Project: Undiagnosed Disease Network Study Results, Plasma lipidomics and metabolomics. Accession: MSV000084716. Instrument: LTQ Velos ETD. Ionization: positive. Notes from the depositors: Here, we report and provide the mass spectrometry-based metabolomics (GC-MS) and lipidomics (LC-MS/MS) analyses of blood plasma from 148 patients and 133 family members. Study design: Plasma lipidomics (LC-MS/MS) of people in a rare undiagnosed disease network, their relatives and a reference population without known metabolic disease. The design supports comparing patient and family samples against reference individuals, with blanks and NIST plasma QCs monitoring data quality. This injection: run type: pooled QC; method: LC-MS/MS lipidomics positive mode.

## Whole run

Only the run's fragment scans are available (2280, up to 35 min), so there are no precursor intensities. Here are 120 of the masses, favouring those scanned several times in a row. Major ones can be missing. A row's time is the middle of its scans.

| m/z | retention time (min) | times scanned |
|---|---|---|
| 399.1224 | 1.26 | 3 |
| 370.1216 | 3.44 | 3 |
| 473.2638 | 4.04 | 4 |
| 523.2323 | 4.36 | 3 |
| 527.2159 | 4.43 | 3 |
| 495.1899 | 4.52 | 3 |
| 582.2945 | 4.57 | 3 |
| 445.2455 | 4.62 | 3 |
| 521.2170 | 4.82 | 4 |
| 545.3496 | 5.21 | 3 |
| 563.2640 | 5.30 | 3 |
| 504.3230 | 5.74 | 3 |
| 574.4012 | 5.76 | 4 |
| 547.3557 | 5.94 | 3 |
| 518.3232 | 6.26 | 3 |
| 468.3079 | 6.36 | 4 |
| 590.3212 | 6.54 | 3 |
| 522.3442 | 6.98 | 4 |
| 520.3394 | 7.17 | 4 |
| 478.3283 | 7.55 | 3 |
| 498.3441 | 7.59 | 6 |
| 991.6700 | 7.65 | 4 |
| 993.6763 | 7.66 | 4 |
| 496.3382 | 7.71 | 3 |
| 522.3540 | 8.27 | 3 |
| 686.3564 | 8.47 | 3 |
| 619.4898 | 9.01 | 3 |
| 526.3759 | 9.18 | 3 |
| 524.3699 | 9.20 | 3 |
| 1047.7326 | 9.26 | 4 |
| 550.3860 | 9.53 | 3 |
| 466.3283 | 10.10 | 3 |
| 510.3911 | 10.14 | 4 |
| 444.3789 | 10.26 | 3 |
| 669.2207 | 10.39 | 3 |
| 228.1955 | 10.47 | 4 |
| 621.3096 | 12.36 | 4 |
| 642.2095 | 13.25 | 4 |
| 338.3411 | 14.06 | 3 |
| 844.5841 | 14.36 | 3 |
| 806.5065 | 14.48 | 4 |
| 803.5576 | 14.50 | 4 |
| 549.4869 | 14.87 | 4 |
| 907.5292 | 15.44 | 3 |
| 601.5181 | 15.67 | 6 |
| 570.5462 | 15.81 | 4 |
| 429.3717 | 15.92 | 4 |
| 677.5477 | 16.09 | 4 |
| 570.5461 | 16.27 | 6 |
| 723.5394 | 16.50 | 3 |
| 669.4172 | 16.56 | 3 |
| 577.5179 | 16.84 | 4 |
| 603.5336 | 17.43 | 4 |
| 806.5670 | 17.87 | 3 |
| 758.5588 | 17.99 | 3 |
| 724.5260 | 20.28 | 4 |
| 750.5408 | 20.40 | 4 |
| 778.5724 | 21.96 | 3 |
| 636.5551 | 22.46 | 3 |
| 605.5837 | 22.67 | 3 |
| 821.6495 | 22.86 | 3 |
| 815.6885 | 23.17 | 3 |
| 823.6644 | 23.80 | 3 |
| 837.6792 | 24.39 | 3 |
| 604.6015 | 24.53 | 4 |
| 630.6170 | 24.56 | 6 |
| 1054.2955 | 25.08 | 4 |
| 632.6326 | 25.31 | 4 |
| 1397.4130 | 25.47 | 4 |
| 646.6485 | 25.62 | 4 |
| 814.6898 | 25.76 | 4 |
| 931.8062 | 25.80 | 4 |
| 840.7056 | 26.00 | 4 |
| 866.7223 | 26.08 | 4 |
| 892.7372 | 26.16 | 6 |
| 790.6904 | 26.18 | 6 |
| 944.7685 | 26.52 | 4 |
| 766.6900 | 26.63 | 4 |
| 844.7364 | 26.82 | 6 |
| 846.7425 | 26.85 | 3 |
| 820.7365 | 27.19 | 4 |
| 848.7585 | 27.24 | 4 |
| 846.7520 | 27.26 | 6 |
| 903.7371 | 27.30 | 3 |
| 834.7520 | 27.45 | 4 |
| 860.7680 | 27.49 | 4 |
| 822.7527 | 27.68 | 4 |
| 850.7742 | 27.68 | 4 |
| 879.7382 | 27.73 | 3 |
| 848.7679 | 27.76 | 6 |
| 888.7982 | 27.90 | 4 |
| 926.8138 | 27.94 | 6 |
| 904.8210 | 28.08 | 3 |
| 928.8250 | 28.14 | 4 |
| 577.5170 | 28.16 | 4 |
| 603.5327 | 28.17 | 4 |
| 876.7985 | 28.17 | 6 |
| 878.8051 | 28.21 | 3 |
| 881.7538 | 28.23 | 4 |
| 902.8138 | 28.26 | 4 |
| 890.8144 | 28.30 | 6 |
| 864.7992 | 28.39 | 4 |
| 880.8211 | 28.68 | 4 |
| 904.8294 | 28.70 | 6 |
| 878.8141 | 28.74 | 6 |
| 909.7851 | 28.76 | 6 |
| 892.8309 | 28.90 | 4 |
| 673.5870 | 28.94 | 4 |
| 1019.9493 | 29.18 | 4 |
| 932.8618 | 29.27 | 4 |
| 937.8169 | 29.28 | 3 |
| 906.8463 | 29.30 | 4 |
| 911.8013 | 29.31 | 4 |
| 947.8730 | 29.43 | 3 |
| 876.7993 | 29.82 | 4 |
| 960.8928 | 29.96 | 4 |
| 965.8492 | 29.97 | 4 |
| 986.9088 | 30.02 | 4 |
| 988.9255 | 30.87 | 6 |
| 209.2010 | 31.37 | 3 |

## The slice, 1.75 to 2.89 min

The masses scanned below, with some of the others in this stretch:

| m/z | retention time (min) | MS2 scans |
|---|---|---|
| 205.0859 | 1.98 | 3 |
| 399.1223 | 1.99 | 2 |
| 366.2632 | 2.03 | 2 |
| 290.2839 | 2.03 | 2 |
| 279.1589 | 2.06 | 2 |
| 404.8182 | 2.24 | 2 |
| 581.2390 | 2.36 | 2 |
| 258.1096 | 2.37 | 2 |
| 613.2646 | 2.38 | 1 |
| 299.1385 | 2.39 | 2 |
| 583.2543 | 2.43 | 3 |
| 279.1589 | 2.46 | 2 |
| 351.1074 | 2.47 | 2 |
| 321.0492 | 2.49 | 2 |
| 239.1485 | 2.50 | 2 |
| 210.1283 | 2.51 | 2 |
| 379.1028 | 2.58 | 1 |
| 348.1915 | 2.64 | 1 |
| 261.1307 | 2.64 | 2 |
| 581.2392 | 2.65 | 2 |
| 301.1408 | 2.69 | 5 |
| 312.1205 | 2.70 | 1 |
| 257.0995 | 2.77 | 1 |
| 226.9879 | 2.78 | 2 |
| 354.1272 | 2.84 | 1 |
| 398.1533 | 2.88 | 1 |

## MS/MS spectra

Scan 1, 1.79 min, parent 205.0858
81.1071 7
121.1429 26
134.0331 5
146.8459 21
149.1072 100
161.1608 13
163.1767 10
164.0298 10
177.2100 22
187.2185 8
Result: Likely inorganic or metal-containing ion. A better scan would help confirm this. (p = 0.78)

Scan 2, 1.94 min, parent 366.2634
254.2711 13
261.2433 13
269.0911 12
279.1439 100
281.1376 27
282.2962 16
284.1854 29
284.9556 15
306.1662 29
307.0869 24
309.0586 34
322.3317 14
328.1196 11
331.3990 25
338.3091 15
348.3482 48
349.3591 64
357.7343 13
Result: Best ion formula, uncertain: C21H36NO4+. A better scan would help confirm this. Some main peaks are unassigned, so the spectrum may be mixed.

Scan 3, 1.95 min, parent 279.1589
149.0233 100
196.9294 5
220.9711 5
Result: Likely formula C16H22O4 ([M+H]+, ion C16H23O4+). (p = 0.95). Likely class: Benzene and substituted derivatives.
Peaks:
149.0233: C8H5O3+

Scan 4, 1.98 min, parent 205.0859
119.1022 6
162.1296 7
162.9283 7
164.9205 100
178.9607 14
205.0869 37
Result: Likely inorganic or metal-containing ion. A better scan would help confirm this. (p = 0.78)

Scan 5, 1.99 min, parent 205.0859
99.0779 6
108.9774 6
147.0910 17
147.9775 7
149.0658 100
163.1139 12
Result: Ion formula C12H13O3+; adduct and structure open. A better scan would help confirm this. Some main peaks are unassigned, so the spectrum may be mixed.

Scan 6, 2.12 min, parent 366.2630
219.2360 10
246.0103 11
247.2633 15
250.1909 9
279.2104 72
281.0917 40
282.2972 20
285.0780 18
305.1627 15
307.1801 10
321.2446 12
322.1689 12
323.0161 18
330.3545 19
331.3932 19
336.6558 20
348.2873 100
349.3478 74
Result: Best ion formula, uncertain: C21H36NO4+. Some main peaks are unassigned, so the spectrum may be mixed.

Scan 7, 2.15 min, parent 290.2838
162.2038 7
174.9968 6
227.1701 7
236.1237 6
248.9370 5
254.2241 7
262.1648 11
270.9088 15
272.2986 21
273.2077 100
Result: Best ion formula, uncertain: C20H36N+. A better scan would help confirm this. Some main peaks are unassigned, so the spectrum may be mixed.

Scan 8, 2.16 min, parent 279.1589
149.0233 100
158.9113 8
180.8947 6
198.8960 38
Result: Likely formula C16H22O4 ([M+H]+, ion C16H23O4+). (p = 0.75). Likely class: Benzene and substituted derivatives.
Peaks:
149.0233: C8H5O3+
Ranked candidates for C16H22O4 [M+H]+:
0.18 Diisobutyl phthalate, CC(C)COC(=O)c1ccccc1C(=O)OCC(C)C
0.05 Dibutyl phthalate, CCCCOC(=O)c1ccccc1C(=O)OCCCC
0.05 Octyl hydrogen phthalate, CCCCCCCCOC(=O)c1ccccc1C(=O)O
0.72 not listed

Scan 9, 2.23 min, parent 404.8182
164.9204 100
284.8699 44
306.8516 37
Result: Likely inorganic or metal-containing ion. (p = 0.80)

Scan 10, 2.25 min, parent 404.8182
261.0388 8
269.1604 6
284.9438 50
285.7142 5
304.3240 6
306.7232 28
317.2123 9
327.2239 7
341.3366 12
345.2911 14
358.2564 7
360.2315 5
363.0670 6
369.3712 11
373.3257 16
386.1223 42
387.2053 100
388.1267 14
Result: Likely inorganic or metal-containing ion. A better scan would help confirm this. (p = 0.78)

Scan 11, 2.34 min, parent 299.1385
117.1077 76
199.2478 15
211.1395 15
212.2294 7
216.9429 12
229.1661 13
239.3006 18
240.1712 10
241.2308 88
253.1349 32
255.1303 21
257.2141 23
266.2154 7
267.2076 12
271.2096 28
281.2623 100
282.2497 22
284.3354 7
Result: Best ion formula, uncertain: C17H19N2O3+. A better scan would help confirm this. Some main peaks are unassigned, so the spectrum may be mixed.

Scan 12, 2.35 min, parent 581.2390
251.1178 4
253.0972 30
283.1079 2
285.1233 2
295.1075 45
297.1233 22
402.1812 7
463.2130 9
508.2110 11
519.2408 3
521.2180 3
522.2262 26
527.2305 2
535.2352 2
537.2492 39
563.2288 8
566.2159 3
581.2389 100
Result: Likely formula C33H32N4O6 ([M+H]+, ion C33H33N4O6+). (p = 0.75). Likely class: Tetrapyrroles and derivatives.
Peaks:
251.1178: C16H15N2O+
253.0972: C15H13N2O2+
283.1079: C16H15N2O3+
285.1233: C16H17N2O3+
295.1075: C17H15N2O3+
297.1233: C17H17N2O3+
402.1812: C24H24N3O3+
508.2110: C32H30NO5+
519.2408: C32H31N4O3+
521.2180: C31H29N4O4+
535.2352: C32H31N4O4+
537.2492: C32H33N4O4+
563.2288: C33H31N4O5+
581.2389: precursor

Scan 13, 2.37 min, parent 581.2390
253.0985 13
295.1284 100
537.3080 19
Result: Best ion formula, uncertain: C33H33N4O6+. (p = 0.73). Likely class: Tetrapyrroles and derivatives. A better scan would help confirm this.
Peaks:
295.1284: C14H19N2O5+

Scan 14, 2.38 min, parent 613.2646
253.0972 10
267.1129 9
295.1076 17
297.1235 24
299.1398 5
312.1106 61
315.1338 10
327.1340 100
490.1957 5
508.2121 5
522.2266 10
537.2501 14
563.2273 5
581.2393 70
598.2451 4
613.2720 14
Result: Likely formula C34H36N4O7 ([M+H]+, ion C34H37N4O7+). (p = 0.82). Likely class: Tetrapyrroles and derivatives.
Peaks:
253.0972: C15H13N2O2+
267.1129: C16H15N2O2+
295.1076: C17H15N2O3+
297.1235: C17H17N2O3+
299.1398: C17H19N2O3+
312.1106: C17H16N2O4+•
315.1338: C17H19N2O4+
327.1340: C18H19N2O4+
490.1957: C27H28N3O6+
508.2121: C32H30NO5+
522.2266: C33H32NO5+
537.2501: C32H33N4O4+
563.2273: C33H31N4O5+
581.2393: C33H33N4O6+
613.2720: precursor

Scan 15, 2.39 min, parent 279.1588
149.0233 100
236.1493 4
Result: Likely formula C16H22O4 ([M+H]+, ion C16H23O4+). (p = 0.77). Likely class: Benzene and substituted derivatives.
Peaks:
149.0233: C8H5O3+
Ranked candidates for C16H22O4 [M+H]+:
0.27 Dibutyl phthalate, CCCCOC(=O)c1ccccc1C(=O)OCCCC
0.06 Diisobutyl phthalate, CC(C)COC(=O)c1ccccc1C(=O)OCC(C)C
0.06 Octyl hydrogen phthalate, CCCCCCCCOC(=O)c1ccccc1C(=O)O
0.61 not listed

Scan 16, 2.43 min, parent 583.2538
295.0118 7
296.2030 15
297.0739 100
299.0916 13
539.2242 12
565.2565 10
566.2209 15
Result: Best ion formula, uncertain: C33H35N4O6+. A better scan would help confirm this. (p = 0.82).
Peaks:
297.0739: C15H11N3O4+•

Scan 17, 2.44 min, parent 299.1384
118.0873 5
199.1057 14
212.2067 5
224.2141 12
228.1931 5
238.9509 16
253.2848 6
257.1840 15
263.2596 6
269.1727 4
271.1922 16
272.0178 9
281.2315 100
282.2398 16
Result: Best ion formula, uncertain: C17H19N2O3+. A better scan would help confirm this. Some main peaks are unassigned, so the spectrum may be mixed.

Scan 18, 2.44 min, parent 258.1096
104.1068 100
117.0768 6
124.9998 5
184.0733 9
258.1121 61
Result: By mass alone: 104.1068 C5H14NO+. Often a marker: 104.1068 (choline); isomers are possible. Ranked ion formulas (unconfirmed): C8H21NO6P+, score 0.46; C10H21KNO4+, score 0.25. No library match.

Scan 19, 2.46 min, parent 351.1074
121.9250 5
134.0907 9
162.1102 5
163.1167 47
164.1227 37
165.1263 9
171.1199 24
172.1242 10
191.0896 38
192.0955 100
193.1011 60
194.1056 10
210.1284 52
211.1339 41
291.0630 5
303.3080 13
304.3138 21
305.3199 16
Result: Ranked ion formulas (unconfirmed): C18H18ClF2N2O+, score 0.16. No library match.

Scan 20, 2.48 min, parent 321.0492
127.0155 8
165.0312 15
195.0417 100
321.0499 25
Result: Ranked ion formulas (unconfirmed): C8H19O9P2+, score 0.88; C14H15ClNaO5+, score 0.08. Top candidate: [M+H]+ of C8H18O9P2. Assuming C8H19O9P2+: assigned ions: 195.0417 C6H12O5P+, 165.0312 C5H10O4P+, 127.0155 C2H8O4P+. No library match.

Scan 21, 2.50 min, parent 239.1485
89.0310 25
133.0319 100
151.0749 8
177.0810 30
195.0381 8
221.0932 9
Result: Ion formula C10H23O6+; adduct and structure open. A better scan would help confirm this. Some main peaks are unassigned, so the spectrum may be mixed.

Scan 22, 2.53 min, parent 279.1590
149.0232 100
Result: Likely formula C16H22O4 ([M+H]+, ion C16H23O4+). (p = 0.89). Likely class: Benzene and substituted derivatives.
Peaks:
149.0232: C8H5O3+

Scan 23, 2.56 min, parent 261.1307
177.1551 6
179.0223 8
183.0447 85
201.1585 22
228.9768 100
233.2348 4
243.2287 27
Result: Best ion formula, uncertain: C10H22NaO6+. Another ion of the same compound would help confirm this. Some main peaks are unassigned, so the spectrum may be mixed.

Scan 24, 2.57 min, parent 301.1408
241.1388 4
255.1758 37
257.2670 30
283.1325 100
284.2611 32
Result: Ion formula C16H22NaO4+; adduct and structure open. Another ion of the same compound would help confirm this.

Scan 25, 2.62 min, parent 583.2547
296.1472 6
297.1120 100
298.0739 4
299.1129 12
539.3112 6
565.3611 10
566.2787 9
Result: Best ion formula, uncertain: C33H35N4O6+. A better scan would help confirm this. (p = 0.77).
Peaks:
299.1129: C15H15N4O3+

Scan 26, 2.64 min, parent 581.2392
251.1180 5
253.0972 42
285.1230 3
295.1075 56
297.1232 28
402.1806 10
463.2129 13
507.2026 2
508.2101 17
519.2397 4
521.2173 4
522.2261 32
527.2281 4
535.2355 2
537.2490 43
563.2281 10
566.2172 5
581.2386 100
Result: Likely formula C33H32N4O6 ([M+H]+, ion C33H33N4O6+). (p = 0.75). Likely class: Tetrapyrroles and derivatives.
Peaks:
251.1180: C16H15N2O+
253.0972: C15H13N2O2+
285.1230: C16H17N2O3+
295.1075: C17H15N2O3+
297.1232: C17H17N2O3+
402.1806: C24H24N3O3+
507.2026: C30H27N4O4+
519.2397: C32H31N4O3+
521.2173: C31H29N4O4+
527.2281: C30H31N4O5+
535.2355: C32H31N4O4+
537.2490: C32H33N4O4+
563.2281: C33H31N4O5+
581.2386: precursor

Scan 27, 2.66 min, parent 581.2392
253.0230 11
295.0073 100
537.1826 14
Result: Best ion formula, uncertain: C33H33N4O6+. A better scan would help confirm this.

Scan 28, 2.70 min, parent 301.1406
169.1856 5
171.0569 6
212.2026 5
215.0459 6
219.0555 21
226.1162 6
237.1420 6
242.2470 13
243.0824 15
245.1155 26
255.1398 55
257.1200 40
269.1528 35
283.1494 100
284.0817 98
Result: Best ion formula, uncertain: C16H22NaO4+. A better scan would help confirm this. Some main peaks are unassigned, so the spectrum may be mixed.

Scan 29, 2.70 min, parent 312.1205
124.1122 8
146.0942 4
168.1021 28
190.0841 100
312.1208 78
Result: Best structure, with high confidence: Benzoylecgonine, CN1C2CCC1C(C(=O)O)C(OC(=O)c1ccccc1)C2 (C16H19NO4, [M+Na]+). (p = 0.93). Likely class: Benzene and substituted derivatives.
Peaks:
124.1122: C8H14N+
146.0942: C8H13NNa+
168.1021: C9H14NO2+ (*C1CC2CCC(C1C(=O)O)N2C)
190.0841: C9H13NNaO2+
312.1208: precursor
Ranked candidates for C16H19NO4 [M+Na]+:
0.93 Benzoylecgonine, CN1C2CCC1C(C(=O)O)C(OC(=O)c1ccccc1)C2
0.07 not listed

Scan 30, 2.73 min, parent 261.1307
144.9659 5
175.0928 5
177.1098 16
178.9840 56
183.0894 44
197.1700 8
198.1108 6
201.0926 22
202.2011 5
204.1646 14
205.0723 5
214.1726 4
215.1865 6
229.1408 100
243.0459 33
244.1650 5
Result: Best ion formula, uncertain: C10H22NaO6+. Another ion of the same compound would help confirm this. Some main peaks are unassigned, so the spectrum may be mixed.

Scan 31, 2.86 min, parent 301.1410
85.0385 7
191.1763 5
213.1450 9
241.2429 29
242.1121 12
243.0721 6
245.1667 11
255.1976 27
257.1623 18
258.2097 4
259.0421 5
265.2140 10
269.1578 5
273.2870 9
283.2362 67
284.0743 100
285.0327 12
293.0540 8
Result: Ion formula C16H22NaO4+; adduct and structure open. Another ion of the same compound would help confirm this. Some main peaks are unassigned, so the spectrum may be mixed.

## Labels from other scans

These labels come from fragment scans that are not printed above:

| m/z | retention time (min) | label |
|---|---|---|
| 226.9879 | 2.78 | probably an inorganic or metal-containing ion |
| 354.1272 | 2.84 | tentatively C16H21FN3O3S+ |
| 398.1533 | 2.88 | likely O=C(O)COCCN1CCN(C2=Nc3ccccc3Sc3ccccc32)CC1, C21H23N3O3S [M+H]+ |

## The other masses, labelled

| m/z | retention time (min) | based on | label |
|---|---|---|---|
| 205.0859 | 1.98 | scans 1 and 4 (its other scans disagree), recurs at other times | probably an inorganic or metal-containing ion (perhaps background, or a peak's tail) |
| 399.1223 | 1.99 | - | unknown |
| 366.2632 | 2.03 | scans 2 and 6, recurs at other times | tentatively C21H36NO4+ (the spectrum may be mixed) (perhaps background, or a peak's tail) |
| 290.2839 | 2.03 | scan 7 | tentatively C20H36N+ (the spectrum may be mixed) |
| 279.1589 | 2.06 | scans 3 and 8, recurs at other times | probably C16H22O4 [M+H]+ (perhaps background, or a peak's tail) |
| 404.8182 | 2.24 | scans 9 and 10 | probably an inorganic or metal-containing ion |
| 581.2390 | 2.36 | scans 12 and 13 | probably C33H32N4O6 [M+H]+ |
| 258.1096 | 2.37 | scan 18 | unknown |
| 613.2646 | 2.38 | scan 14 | probably C34H36N4O7 [M+H]+ |
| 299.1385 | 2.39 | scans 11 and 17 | tentatively C17H19N2O3+ (the spectrum may be mixed) |
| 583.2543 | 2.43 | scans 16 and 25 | tentatively C33H35N4O6+ |
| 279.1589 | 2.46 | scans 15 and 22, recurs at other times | probably C16H22O4 [M+H]+ (perhaps background, or a peak's tail) |
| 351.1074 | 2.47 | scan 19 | unknown |
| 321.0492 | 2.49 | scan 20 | unknown |
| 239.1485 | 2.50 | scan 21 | probably C10H23O6+ (the spectrum may be mixed) |
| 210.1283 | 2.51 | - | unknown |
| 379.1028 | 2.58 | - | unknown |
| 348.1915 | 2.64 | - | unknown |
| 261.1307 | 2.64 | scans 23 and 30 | tentatively C10H22NaO6+ (the spectrum may be mixed) |
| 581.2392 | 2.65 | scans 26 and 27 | probably C33H32N4O6 [M+H]+ |
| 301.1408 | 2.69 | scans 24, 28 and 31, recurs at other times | probably C16H22NaO4+ (perhaps background, or a peak's tail) |
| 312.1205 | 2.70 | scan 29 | Benzoylecgonine, C16H19NO4 [M+Na]+ |
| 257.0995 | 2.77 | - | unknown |